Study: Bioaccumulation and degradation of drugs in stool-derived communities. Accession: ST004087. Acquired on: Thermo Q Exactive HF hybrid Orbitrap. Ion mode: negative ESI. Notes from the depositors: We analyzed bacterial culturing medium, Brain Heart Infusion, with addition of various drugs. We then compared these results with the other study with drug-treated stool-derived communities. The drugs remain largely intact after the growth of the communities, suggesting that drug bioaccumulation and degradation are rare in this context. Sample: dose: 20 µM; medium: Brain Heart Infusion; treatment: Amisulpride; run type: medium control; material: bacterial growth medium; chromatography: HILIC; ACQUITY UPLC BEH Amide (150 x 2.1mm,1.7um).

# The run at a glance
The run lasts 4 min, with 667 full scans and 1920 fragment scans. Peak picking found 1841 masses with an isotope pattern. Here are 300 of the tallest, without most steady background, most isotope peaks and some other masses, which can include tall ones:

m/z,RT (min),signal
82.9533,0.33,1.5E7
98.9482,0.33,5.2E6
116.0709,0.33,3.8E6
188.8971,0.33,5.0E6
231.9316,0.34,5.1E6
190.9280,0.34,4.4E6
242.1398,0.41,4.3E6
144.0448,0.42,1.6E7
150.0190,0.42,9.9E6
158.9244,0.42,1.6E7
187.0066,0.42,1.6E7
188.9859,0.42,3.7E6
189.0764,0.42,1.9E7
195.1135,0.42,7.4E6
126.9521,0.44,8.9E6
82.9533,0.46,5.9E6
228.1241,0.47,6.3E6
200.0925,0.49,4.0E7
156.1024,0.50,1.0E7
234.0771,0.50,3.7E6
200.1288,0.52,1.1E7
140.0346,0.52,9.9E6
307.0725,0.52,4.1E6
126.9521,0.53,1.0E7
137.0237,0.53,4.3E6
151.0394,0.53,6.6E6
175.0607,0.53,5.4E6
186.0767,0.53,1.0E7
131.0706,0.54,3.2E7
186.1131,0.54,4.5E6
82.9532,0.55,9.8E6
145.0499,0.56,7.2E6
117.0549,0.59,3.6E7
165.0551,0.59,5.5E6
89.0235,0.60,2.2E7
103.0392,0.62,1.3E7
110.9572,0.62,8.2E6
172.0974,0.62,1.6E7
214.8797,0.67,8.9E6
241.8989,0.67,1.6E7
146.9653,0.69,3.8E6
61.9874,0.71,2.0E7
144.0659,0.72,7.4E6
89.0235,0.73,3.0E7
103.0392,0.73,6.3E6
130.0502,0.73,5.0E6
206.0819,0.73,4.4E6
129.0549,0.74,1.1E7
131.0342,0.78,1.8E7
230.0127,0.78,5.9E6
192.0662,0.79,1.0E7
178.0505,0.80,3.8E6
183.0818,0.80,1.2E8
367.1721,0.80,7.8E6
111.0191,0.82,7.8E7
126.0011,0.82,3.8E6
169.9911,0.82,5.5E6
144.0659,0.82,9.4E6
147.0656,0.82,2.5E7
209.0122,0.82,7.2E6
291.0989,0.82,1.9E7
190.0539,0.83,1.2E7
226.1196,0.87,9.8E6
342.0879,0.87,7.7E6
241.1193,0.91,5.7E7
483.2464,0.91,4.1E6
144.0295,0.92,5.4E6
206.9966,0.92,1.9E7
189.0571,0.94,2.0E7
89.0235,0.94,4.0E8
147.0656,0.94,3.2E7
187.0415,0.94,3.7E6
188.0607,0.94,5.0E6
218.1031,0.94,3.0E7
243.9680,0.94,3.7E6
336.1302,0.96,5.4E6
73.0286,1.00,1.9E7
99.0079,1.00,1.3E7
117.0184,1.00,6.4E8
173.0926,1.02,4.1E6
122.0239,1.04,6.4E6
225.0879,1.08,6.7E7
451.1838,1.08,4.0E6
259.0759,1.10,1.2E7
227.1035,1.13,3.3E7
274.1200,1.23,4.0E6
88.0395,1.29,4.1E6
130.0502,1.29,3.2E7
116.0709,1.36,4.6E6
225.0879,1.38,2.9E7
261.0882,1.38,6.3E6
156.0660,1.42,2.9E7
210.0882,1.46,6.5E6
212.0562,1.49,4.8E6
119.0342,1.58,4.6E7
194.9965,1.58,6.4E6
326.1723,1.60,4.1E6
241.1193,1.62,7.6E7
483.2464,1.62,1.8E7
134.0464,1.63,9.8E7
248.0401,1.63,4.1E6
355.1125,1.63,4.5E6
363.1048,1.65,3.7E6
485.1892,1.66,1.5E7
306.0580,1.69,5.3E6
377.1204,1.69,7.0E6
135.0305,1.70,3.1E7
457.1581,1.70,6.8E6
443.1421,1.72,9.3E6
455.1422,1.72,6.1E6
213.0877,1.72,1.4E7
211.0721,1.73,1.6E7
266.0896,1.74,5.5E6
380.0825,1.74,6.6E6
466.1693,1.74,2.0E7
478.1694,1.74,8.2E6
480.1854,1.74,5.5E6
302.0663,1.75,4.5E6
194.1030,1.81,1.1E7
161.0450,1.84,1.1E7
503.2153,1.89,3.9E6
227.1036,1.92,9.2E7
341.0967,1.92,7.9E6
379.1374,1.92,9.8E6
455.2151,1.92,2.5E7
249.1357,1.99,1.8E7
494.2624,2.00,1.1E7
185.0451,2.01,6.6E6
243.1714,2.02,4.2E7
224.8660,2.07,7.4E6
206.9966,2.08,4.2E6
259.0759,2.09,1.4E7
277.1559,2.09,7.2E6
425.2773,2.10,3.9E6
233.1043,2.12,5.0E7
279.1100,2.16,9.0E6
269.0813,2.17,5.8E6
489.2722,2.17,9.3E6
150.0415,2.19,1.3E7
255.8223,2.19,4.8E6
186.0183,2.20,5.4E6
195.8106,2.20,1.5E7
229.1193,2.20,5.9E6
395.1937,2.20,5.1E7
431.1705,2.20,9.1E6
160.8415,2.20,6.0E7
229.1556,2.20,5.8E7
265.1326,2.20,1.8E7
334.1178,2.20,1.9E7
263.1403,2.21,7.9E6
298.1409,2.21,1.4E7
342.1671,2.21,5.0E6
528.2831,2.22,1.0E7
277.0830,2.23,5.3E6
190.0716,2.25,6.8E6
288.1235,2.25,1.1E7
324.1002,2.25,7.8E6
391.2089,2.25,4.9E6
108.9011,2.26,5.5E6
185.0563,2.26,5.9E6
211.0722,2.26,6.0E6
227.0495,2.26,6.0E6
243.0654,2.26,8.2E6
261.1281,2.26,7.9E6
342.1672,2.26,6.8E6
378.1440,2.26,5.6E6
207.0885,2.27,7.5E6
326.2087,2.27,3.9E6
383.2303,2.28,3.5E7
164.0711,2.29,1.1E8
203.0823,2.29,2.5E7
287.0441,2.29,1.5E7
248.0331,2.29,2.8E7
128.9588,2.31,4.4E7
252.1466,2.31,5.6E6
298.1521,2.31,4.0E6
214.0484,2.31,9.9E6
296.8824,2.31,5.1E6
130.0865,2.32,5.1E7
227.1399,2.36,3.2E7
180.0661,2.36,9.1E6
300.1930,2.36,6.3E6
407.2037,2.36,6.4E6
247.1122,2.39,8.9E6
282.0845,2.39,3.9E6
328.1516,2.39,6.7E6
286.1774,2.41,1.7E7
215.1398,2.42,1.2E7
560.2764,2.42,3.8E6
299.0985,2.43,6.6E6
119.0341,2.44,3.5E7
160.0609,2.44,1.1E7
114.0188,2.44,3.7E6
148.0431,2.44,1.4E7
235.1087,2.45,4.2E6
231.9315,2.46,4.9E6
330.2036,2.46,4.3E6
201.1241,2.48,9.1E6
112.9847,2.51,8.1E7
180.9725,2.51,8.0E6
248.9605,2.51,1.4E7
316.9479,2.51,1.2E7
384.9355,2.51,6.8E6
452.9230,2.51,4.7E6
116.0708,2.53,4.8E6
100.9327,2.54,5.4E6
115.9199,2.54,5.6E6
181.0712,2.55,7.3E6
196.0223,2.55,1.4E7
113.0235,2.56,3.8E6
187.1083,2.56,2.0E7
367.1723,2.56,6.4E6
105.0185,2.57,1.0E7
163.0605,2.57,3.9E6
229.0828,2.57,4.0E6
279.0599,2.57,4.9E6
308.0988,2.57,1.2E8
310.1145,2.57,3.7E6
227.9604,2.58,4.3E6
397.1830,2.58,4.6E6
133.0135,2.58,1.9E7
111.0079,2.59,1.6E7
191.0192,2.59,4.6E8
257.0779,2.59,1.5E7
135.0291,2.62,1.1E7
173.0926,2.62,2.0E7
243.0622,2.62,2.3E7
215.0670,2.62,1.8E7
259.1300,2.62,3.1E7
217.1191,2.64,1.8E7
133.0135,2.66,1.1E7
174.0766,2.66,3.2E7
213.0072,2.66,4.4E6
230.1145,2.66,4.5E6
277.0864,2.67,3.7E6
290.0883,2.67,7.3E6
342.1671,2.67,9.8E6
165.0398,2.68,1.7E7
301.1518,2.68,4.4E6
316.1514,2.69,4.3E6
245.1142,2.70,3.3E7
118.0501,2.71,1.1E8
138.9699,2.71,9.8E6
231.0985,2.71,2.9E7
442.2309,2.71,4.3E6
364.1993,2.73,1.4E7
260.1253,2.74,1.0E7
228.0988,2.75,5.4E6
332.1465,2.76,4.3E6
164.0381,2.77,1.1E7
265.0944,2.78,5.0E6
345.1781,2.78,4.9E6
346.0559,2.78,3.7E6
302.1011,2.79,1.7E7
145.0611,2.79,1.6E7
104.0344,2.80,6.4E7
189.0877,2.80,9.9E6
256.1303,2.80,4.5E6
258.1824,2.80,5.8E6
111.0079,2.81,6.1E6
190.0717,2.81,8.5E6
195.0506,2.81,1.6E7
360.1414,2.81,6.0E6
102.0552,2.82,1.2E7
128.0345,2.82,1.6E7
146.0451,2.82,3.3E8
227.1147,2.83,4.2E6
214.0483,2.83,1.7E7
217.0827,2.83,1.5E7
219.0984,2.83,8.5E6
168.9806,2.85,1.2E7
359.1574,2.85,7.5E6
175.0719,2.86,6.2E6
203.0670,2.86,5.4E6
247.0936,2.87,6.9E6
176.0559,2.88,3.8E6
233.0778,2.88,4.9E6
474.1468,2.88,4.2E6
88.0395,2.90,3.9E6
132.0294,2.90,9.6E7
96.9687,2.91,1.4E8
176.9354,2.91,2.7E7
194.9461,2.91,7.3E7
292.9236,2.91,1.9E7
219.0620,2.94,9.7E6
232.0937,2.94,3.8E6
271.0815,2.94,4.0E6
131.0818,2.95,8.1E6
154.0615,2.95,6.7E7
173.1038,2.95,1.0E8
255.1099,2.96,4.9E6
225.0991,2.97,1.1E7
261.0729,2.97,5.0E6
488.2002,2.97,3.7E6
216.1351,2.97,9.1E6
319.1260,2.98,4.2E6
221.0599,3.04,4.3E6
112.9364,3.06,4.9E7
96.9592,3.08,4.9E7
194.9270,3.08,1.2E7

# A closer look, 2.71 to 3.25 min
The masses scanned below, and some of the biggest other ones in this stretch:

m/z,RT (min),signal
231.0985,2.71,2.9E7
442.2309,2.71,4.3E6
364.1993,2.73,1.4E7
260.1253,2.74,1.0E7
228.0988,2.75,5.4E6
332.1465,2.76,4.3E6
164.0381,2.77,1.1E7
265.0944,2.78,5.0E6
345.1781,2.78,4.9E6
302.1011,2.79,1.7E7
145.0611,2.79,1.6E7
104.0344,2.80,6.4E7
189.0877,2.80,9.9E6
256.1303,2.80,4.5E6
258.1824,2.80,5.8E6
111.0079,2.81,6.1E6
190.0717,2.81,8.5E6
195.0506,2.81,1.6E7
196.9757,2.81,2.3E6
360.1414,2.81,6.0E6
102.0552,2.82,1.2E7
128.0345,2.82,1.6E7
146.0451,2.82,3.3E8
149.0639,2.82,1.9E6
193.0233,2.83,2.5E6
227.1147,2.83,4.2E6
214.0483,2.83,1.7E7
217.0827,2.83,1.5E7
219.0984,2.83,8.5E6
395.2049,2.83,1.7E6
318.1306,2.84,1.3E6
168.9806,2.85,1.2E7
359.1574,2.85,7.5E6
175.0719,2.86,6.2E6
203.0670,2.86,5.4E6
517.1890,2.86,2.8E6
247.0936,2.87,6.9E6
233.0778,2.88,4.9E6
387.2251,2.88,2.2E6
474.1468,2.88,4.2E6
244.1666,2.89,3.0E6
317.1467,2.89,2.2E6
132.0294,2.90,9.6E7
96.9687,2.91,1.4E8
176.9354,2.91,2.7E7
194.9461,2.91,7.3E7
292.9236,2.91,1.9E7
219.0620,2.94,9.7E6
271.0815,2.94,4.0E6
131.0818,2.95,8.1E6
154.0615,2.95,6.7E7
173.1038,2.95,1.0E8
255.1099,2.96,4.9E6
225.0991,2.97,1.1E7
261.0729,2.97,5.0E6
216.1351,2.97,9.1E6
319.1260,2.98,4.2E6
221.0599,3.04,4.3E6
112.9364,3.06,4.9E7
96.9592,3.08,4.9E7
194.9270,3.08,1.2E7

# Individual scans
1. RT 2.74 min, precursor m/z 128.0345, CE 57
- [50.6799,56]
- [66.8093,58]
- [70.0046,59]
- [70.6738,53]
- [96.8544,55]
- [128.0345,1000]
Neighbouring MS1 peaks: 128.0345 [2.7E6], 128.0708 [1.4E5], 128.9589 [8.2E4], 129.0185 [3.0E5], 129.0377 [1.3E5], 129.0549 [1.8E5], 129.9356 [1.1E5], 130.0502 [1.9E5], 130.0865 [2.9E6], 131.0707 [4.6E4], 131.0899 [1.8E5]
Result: The ion is C5H6NO3-. This ion alone may not settle the call.

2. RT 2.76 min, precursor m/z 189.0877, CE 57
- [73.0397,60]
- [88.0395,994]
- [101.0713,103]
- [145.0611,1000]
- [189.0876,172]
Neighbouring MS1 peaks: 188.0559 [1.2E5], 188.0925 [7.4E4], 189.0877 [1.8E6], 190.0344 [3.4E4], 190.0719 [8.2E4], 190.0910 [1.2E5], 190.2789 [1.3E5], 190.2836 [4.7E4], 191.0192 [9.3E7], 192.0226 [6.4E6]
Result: Tentatively H-thr-ala-oh, CC(NC(=O)C(N)C(C)O)C(=O)O or a related isomer (C7H14N2O4, [M-H]-). Estimated probability 0.57.
Peak formulas, by exact mass:
- m/z 73.0397 C2H5N2O-
- m/z 88.0395 C3H6NO2-
- m/z 101.0713 C4H9N2O- (loss of C3H4O3)
- m/z 145.0611 C5H9N2O3- (loss of C2H4O)
- m/z 189.0876 C7H13N2O4- precursor

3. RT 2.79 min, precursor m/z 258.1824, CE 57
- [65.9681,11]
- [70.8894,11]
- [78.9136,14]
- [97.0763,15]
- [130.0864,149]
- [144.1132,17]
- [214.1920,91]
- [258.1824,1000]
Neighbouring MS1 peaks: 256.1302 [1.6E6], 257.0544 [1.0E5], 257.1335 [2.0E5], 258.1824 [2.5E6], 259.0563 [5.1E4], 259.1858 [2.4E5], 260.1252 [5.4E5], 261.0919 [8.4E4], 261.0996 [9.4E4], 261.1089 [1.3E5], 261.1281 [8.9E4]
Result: Likely H-Lys-Leu-OH, CC(C)CC(NC(=O)C(N)CCCCN)C(=O)O or a close isomer (C12H25N3O3, [M-H]-). Estimated probability 0.71.
Peak formulas, by exact mass:
- m/z 97.0763 C5H9N2-
- m/z 130.0864 C6H12NO2-
- m/z 144.1132 C6H14N3O-
- m/z 214.1920 C11H24N3O- (loss of CO2)
- m/z 258.1824 C12H24N3O3- precursor
Candidates for C12H25N3O3 [M-H]-, with the chance of each:
- H-Lys-Leu-OH, CC(C)CC(NC(=O)C(N)CCCCN)C(=O)O 0.37
- Lysyl-Isoleucine, CCC(C)C(NC(=O)C(N)CCCCN)C(=O)O 0.14
- not listed 0.49

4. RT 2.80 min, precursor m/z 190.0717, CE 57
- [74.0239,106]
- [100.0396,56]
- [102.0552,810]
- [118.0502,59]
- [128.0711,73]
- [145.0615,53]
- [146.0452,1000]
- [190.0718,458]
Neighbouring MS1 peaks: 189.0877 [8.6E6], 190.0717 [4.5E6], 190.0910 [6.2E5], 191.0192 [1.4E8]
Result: [M-H]- of C7H13NO5; best candidate, uncertain: N-lactoylthreonine, CC(O)C(=O)NC(C(=O)O)C(C)O. Estimated probability 0.64.
Peak formulas, by exact mass:
- m/z 74.0239 C2H4NO2-
- m/z 100.0396 C4H6NO2- (loss of C3H6O3)
- m/z 102.0552 C4H8NO2- (loss of C3H4O3)
- m/z 118.0502 C4H8NO3- (loss of C3H4O2)
- m/z 128.0711 C6H10NO2- (loss of CH2O3)
- m/z 146.0452 C5H8NO4- (loss of C2H4O)
- m/z 190.0718 C7H12NO5- precursor
Candidates for C7H13NO5 [M-H]-, with the chance of each:
- N-lactoylthreonine, CC(O)C(=O)NC(C(=O)O)C(C)O 0.64
- not listed 0.36

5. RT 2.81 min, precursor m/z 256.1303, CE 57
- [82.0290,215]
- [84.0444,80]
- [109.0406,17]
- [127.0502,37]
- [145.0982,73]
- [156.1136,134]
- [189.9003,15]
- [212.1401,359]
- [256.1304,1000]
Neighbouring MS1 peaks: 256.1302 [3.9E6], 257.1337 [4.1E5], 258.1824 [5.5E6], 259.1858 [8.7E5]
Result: Likely PyroGlu-Lys, NCCCCC(NC(=O)C1CCC(=O)N1)C(=O)O or a close isomer (C11H19N3O4, [M-H]-). Estimated probability 0.70.
Peak formulas, by exact mass:
- m/z 82.0290 C4H4NO-
- m/z 84.0444 C4H6NO-
- m/z 109.0406 C5H5N2O-
- m/z 127.0502 C5H7N2O2-
- m/z 145.0982 C6H13N2O2-
- m/z 156.1136 C7H14N3O-
- m/z 212.1401 C10H18N3O2- (loss of CO2)
- m/z 256.1304 C11H18N3O4- precursor

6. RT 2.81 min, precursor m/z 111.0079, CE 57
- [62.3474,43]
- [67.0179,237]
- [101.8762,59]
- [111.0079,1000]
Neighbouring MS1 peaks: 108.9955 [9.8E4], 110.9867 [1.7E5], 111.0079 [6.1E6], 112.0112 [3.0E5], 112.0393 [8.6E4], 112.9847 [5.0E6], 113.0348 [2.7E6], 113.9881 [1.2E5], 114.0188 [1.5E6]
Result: Likely formula C5H4O3 ([M-H]-, ion C5H3O3-). This scan alone may not settle the call. Estimated probability 0.84.
Peak formulas, by exact mass:
- m/z 67.0179 C4H3O- (loss of CO2)
- m/z 111.0079 C5H3O3- precursor
Candidates for C5H4O3 [M-H]-, with the chance of each:
- 3-Furoic acid, O=C(O)c1ccoc1 0.32
- 2-Furoic acid, O=C(O)c1ccco1 0.06
- 4-hydroxy-5-methylidenefuran-2-one, C=C1OC(=O)C=C1O 0.04
- not listed 0.58

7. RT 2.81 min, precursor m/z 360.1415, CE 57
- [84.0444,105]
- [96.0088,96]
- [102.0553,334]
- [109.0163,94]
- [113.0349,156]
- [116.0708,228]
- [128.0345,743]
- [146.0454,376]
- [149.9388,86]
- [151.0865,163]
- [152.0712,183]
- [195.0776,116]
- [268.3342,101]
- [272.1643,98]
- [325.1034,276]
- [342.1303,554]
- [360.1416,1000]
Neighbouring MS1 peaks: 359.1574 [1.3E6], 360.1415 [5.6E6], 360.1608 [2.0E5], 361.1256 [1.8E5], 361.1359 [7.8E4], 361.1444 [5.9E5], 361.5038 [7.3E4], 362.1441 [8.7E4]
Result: Tentatively Asp-Val-Glu, CC(C)C(NC(=O)C(N)CC(=O)O)C(=O)NC(CCC(=O)O)C(=O)O or a related isomer (C14H23N3O8, [M-H]-). Estimated probability 0.69.
Peak formulas, by exact mass:
- m/z 84.0444 C4H6NO-
- m/z 96.0088 C4H2NO2-
- m/z 102.0553 C4H8NO2-
- m/z 113.0349 C4H5N2O2-
- m/z 116.0708 C5H10NO2-
- m/z 128.0345 C5H6NO3-
- m/z 146.0454 C5H8NO4-
- m/z 151.0865 C8H11N2O-
- m/z 152.0712 C8H10NO2-
- m/z 195.0776 C9H11N2O3-
- m/z 325.1034 C14H17N2O7- (loss of H2O + NH3)
- m/z 342.1303 C14H20N3O7- (loss of H2O)
- m/z 360.1416 C14H22N3O8- precursor

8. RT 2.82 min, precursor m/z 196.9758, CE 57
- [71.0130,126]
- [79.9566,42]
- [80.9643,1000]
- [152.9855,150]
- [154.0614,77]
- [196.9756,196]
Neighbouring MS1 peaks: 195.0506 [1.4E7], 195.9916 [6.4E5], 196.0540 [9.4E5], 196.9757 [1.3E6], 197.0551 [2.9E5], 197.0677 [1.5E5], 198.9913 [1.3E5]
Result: Likely inorganic or metal-containing ion. Estimated probability 0.80.

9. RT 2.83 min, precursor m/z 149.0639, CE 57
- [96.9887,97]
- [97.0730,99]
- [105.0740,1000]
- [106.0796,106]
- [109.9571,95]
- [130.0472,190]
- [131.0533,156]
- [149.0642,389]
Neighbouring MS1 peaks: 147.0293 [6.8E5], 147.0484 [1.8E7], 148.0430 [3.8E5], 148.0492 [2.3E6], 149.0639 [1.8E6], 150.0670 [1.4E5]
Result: Best ion formula, uncertain: C6H13O2S-. This scan alone may not settle the call. Estimated probability 0.75.
Peak formulas, by exact mass:
- m/z 105.0740 C5H13S- (loss of CO2)
- m/z 131.0533 C6H11OS- (loss of H2O)
- m/z 149.0642 C6H13O2S- precursor

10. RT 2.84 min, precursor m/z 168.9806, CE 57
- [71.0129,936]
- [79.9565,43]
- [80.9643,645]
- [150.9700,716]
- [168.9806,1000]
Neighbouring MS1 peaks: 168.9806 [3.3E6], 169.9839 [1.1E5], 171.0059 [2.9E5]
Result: [M-H]- of C3H6O6S, probably 3-sulfolactic acid, O=C(O)C(O)CS(=O)(=O)O. Estimated probability 0.77.
Peak formulas, by exact mass:
- m/z 71.0129 C3H3O2- (loss of H2O4S)
- m/z 80.9643 HO3S- (loss of C3H4O3)
- m/z 150.9700 C3H3O5S- (loss of H2O)
- m/z 168.9806 C3H5O6S- precursor
Candidates for C3H6O6S [M-H]-, with the chance of each:
- 3-sulfolactic acid, O=C(O)C(O)CS(=O)(=O)O 0.77
- not listed 0.23

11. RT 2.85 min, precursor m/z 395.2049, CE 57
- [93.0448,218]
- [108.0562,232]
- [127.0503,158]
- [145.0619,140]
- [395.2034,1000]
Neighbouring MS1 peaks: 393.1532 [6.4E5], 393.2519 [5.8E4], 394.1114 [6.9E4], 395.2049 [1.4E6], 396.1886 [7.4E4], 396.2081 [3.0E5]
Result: Tentatively CC(C)CC(NC(=O)C(N)Cc1cnc[nH]1)C(=O)NC(CCC(N)=O)C(=O)O or a related isomer (C17H28N6O5, [M-H]-). Estimated probability 0.51. Likely class: Polypeptides.
Peak formulas, by exact mass:
- m/z 93.0448 C5H5N2-
- m/z 108.0562 C5H6N3-
- m/z 127.0503 C5H7N2O2-
- m/z 145.0619 C5H9N2O3-
- m/z 395.2034 C17H27N6O5- precursor

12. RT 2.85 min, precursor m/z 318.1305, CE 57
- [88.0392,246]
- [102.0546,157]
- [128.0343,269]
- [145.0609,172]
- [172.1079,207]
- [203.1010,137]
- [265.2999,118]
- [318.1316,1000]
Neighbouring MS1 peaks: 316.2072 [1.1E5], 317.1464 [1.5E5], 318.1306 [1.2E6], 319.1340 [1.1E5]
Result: Best ion formula, uncertain: C12H20N3O7-. Estimated probability 0.76.
Peak formulas, by exact mass:
- m/z 88.0392 C3H6NO2-
- m/z 102.0546 C4H8NO2-
- m/z 128.0343 C5H6NO3-
- m/z 145.0609 C5H9N2O3-
- m/z 172.1079 C7H14N3O2-
- m/z 203.1010 C8H15N2O4-
- m/z 318.1316 C12H20N3O7- precursor
Candidates for C12H21N3O7 [M-H]-, with the chance of each:
- Val-Ser-Asp, CC(C)C(N)C(=O)NC(CO)C(=O)NC(CC(=O)O)C(=O)O 0.14
- Thr-Ala-Glu, CC(NC(=O)C(N)C(C)O)C(=O)NC(CCC(=O)O)C(=O)O 0.05
- not listed 0.81

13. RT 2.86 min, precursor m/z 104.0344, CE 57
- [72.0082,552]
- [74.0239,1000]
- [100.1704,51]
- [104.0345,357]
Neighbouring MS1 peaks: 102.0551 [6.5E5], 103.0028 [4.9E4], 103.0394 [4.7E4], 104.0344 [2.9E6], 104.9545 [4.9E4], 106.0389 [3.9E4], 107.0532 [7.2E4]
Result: [M-H]- of C3H7NO3, probably SERINE, NC(CO)C(=O)O. This scan alone may not settle the call. Estimated probability 0.86.
Peak formulas, by exact mass:
- m/z 72.0082 C2H2NO2- (loss of CH4O)
- m/z 74.0239 C2H4NO2- glycinate
- m/z 104.0345 C3H6NO3- precursor
Candidates for C3H7NO3 [M-H]-, with the chance of each:
- SERINE, NC(CO)C(=O)O 0.86
- not listed 0.14

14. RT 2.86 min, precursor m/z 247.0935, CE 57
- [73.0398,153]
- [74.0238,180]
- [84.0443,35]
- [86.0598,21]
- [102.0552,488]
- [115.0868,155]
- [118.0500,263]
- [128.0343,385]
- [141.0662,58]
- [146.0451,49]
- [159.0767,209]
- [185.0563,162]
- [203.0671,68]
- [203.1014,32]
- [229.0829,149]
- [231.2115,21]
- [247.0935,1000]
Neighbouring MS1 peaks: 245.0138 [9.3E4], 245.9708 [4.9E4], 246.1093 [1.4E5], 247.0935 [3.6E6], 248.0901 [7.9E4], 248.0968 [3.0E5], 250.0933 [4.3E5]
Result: Tentatively Thr-Glu, CC(O)C(N)C(=O)NC(CCC(=O)O)C(=O)O or a related isomer (C9H16N2O6, [M-H]-). Estimated probability 0.66.
Peak formulas, by exact mass:
- m/z 73.0398 C2H5N2O-
- m/z 74.0238 C2H4NO2-
- m/z 84.0443 C4H6NO-
- m/z 86.0598 C4H8NO-
- m/z 102.0552 C4H8NO2-
- m/z 115.0868 C5H11N2O-
- m/z 118.0500 C4H8NO3-
- m/z 128.0343 C5H6NO3-
- m/z 141.0662 C6H9N2O2-
- m/z 146.0451 C5H8NO4-
- m/z 159.0767 C6H11N2O3- (loss of C3H4O3)
- m/z 185.0563 C7H9N2O4- (loss of C2H6O2)
- m/z 203.0671 C7H11N2O5- (loss of C2H4O)
- m/z 203.1014 C8H15N2O4- (loss of CO2)
- m/z 229.0829 C9H13N2O5- (loss of H2O)
- m/z 247.0935 C9H15N2O6- precursor

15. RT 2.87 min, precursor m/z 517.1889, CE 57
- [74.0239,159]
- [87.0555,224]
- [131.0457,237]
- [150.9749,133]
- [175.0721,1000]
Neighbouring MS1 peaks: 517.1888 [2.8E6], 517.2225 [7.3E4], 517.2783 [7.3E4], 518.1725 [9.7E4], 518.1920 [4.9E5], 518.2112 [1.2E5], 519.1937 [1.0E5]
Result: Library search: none. Formula candidates: C18H33N2O15-, score 0.30.

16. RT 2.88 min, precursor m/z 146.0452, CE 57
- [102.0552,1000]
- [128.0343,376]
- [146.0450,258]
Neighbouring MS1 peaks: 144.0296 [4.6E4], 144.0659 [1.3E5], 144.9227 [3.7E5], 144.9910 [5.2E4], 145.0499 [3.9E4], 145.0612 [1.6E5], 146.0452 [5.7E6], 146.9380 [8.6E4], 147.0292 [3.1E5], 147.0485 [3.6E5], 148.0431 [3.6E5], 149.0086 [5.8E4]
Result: The ion is C5H8NO4-. May be an in-source fragment. Estimated probability 1.00.
Peak formulas, by exact mass:
- m/z 102.0552 C4H8NO2- (loss of CO2)
- m/z 128.0343 C5H6NO3- (loss of H2O)
- m/z 146.0450 C5H8NO4- precursor

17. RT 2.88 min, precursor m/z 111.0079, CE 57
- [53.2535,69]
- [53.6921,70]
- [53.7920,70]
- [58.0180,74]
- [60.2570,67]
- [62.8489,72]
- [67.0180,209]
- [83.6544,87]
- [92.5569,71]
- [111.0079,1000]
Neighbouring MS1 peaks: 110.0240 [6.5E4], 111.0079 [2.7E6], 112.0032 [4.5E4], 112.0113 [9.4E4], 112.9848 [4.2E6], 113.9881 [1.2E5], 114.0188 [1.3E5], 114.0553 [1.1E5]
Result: The ion is C5H3O3-. This scan alone may not settle the call.

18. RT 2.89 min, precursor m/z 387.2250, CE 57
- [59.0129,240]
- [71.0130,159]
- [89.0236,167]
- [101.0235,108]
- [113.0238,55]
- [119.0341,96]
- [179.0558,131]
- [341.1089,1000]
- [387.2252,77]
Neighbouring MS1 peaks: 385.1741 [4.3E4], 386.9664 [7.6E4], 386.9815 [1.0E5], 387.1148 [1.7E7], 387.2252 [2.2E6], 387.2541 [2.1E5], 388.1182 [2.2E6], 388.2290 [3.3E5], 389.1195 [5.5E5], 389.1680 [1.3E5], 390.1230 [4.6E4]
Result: Probably not a sample metabolite as such: magnesium adduct ion, MgC15H38NO6Cl-. Estimated probability 0.51. The spectrum may be mixed.

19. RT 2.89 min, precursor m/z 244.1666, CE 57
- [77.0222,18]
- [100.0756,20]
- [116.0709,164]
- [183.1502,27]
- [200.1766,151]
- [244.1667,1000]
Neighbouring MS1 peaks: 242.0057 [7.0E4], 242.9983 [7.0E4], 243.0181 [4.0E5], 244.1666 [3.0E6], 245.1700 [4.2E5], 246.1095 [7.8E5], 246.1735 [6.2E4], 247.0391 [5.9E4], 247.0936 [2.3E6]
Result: Likely formula C11H23N3O3 ([M-H]-, ion C11H22N3O3-). Estimated probability 0.81. Likely class: Carboxylic acids and derivatives.
Peak formulas, by exact mass:
- m/z 100.0756 C5H10NO-
- m/z 116.0709 C5H10NO2-
- m/z 183.1502 C10H19N2O- (loss of CH3NO2)
- m/z 200.1766 C10H22N3O- (loss of CO2)
- m/z 244.1667 C11H22N3O3- precursor
Candidates for C11H23N3O3 [M-H]-, with the chance of each:
- Lysylvaline, CC(C)C(NC(=O)C(N)CCCCN)C(=O)O 0.22
- CCNCCCNC(=O)NC(C(=O)O)C(C)C 0.03
- not listed 0.75

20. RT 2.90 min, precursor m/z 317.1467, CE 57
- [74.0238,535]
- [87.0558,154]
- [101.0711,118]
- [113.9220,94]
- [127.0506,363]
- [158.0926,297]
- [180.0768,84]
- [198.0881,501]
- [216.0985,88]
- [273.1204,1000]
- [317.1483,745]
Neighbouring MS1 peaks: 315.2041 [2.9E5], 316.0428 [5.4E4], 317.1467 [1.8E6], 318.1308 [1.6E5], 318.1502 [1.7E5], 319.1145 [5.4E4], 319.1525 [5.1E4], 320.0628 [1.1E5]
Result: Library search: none. Formula candidates: C12H21N4O6-, score 0.33; C10H26N2O7P-, score 0.11.

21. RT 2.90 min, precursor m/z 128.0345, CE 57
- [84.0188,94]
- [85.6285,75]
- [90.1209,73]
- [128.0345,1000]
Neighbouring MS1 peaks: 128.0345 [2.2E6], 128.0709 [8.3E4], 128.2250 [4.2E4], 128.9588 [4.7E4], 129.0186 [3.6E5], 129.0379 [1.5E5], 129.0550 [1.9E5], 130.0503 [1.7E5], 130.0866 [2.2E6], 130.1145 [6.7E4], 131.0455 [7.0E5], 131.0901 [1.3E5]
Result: Elutes with scan 16, whose fragments include this mass, so it may be a piece broken off in the ion source. From this scan alone: The ion is C5H6NO3-. This scan alone may not settle the call.

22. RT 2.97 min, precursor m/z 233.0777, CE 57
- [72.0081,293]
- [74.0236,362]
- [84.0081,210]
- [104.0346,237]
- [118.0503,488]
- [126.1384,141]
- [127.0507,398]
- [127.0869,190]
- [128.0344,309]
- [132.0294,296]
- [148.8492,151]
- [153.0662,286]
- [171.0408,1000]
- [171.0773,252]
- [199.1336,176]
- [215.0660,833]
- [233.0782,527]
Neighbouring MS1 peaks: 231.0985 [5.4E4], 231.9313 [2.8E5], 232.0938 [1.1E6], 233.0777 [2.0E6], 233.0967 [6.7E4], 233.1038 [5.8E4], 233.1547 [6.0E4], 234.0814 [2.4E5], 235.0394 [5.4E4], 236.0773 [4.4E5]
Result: Likely formula C8H14N2O6 ([M-H]-, ion C8H13N2O6-). Estimated probability 0.98.
Peak formulas, by exact mass:
- m/z 72.0081 C2H2NO2-
- m/z 74.0236 C2H4NO2-
- m/z 84.0081 C3H2NO2-
- m/z 104.0346 C3H6NO3-
- m/z 118.0503 C4H8NO3-
- m/z 127.0507 C5H7N2O2-
- m/z 127.0869 C6H11N2O-
- m/z 128.0344 C5H6NO3-
- m/z 132.0294 C4H6NO4-
- m/z 153.0662 C7H9N2O2- (loss of CH4O4)
- m/z 171.0408 C6H7N2O4- (loss of C2H6O2)
- m/z 171.0773 C7H11N2O3- (loss of CH2O3)
- m/z 215.0660 C8H11N2O5- (loss of H2O)
- m/z 233.0782 C8H13N2O6- precursor
Candidates for C8H14N2O6 [M-H]-, with the chance of each:
- aspartylthreonine, CC(O)C(NC(=O)C(N)CC(=O)O)C(=O)O 0.35
- H-glu-ser-oh, NC(CCC(=O)O)C(=O)NC(CO)C(=O)O 0.04
- beta-aspartyl-threonine, CC(O)C(NC(=O)CC(N)C(=O)O)C(=O)O 0.03
- not listed 0.58

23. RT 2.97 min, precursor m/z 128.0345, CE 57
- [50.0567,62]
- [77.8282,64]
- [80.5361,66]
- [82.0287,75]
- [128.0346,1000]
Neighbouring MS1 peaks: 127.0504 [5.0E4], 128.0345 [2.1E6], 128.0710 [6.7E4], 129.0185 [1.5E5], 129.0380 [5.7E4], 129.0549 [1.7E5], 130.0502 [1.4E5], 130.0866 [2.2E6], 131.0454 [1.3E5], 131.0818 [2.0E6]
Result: Elutes with scan 16, which has this ion among its fragments, so it may be a piece broken off in the ion source. From this scan alone: The ion is C5H6NO3-.

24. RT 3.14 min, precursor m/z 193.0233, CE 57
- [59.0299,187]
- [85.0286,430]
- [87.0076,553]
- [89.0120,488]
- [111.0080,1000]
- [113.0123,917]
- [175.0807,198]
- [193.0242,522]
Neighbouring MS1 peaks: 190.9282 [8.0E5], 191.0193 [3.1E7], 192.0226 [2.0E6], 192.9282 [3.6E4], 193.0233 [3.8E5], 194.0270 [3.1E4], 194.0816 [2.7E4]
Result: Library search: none. Formula candidates: C8H5N2O4-, score 0.45.

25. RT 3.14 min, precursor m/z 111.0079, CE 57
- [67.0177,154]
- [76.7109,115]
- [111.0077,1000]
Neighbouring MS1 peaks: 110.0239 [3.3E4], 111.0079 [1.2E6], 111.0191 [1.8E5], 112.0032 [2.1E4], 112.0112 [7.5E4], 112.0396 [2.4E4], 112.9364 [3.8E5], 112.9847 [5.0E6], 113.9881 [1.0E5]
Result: Likely formula C5H4O3 ([M-H]-, ion C5H3O3-). This scan alone may not settle the call. Estimated probability 0.73.
Peak formulas, by exact mass:
- m/z 67.0177 C4H3O- (loss of CO2)
- m/z 111.0077 C5H3O3- precursor
Candidates for C5H4O3 [M-H]-, with the chance of each:
- 3-Furoic acid, O=C(O)c1ccoc1 0.29
- 2-Furoic acid, O=C(O)c1ccco1 0.05
- Itaconic anhydride, C=C1CC(=O)OC1=O 0.03
- not listed 0.63

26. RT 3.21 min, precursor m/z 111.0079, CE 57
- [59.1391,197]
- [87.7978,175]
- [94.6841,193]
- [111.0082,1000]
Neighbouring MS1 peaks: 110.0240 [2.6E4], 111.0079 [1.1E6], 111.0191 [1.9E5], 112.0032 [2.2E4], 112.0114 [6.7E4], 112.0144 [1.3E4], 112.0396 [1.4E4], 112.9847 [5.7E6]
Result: Best ion formula, uncertain: C5H3O3-. This scan alone may not settle the call.

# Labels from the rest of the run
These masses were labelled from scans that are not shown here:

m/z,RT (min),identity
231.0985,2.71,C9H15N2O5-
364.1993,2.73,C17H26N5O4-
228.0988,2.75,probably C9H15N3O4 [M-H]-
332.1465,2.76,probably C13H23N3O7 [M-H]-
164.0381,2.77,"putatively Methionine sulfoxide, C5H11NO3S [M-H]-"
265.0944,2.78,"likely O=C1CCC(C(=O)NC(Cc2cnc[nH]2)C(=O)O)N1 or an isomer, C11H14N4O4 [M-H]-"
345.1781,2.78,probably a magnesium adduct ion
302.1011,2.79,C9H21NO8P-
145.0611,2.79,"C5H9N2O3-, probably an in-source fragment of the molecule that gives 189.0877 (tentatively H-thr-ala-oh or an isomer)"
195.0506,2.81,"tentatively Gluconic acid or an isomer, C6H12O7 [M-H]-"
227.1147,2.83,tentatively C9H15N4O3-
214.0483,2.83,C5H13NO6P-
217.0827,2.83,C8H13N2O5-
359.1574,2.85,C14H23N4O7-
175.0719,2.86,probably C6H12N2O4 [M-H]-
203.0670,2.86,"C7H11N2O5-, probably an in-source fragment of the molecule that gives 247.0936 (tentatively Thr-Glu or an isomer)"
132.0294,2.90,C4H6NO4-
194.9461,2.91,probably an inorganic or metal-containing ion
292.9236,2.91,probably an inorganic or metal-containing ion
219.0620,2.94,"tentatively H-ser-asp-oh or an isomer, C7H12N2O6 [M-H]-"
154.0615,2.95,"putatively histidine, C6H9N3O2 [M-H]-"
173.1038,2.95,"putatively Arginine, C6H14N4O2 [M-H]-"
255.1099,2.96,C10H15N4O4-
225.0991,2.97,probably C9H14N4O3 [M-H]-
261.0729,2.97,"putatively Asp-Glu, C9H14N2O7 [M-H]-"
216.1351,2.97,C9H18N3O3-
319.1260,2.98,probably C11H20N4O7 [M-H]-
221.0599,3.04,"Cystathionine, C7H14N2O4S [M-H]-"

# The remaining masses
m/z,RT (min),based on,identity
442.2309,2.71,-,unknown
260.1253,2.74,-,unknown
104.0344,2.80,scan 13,"likely SERINE, C3H7NO3 [M-H]-"
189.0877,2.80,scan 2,"tentatively H-thr-ala-oh or an isomer, C7H14N2O4 [M-H]-"
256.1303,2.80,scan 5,"likely PyroGlu-Lys or an isomer, C11H19N3O4 [M-H]-"
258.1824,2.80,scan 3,"likely H-Lys-Leu-OH or an isomer, C12H25N3O3 [M-H]-"
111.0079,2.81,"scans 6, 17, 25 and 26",probably C5H4O3 [M-H]-
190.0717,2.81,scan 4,"tentatively N-lactoylthreonine, C7H13NO5 [M-H]-"
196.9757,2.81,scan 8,probably an inorganic or metal-containing ion
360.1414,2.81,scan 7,"tentatively Asp-Val-Glu or an isomer, C14H23N3O8 [M-H]-"
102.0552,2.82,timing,probably an in-source fragment of the molecule that gives 190.0717 (tentatively N-lactoylthreonine)
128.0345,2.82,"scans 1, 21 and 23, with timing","C5H6NO3-, probably an in-source fragment of the molecule that gives 146.0451 (C5H8NO4-)"
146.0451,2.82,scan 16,C5H8NO4-
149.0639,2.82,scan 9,tentatively C6H13O2S-
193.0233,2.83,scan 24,unknown
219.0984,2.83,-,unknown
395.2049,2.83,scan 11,"tentatively CC(C)CC(NC(=O)C(N)Cc1cnc[nH]1)C(=O)NC(CCC(N)=O)C(=O)O or an isomer, C17H28N6O5 [M-H]-"
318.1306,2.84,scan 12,tentatively C12H20N3O7-
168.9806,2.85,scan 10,"likely 3-sulfolactic acid, C3H6O6S [M-H]-"
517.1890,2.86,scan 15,unknown
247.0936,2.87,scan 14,"tentatively Thr-Glu or an isomer, C9H16N2O6 [M-H]-"
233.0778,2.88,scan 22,probably C8H14N2O6 [M-H]-
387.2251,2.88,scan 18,probably a magnesium adduct ion
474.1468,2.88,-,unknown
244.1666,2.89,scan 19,probably C11H23N3O3 [M-H]-
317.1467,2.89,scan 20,unknown
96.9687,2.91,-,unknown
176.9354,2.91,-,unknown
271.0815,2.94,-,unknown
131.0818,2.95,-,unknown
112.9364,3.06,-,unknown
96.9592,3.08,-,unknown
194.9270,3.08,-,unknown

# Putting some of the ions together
- At 2.80 min, 2 masses probably come from one molecule, tentatively H-thr-ala-oh or an isomer (C7H14N2O4): 189.0877 [M-H]- and 145.0611 fragment.
- At 2.81 min, 2 masses probably come from one molecule, tentatively N-lactoylthreonine (C7H13NO5): 190.0717 [M-H]- and 102.0552 fragment.
- At 2.87 min, 2 masses probably come from one molecule, tentatively Thr-Glu or an isomer (C9H16N2O6): 247.0936 [M-H]- and 203.0670 fragment.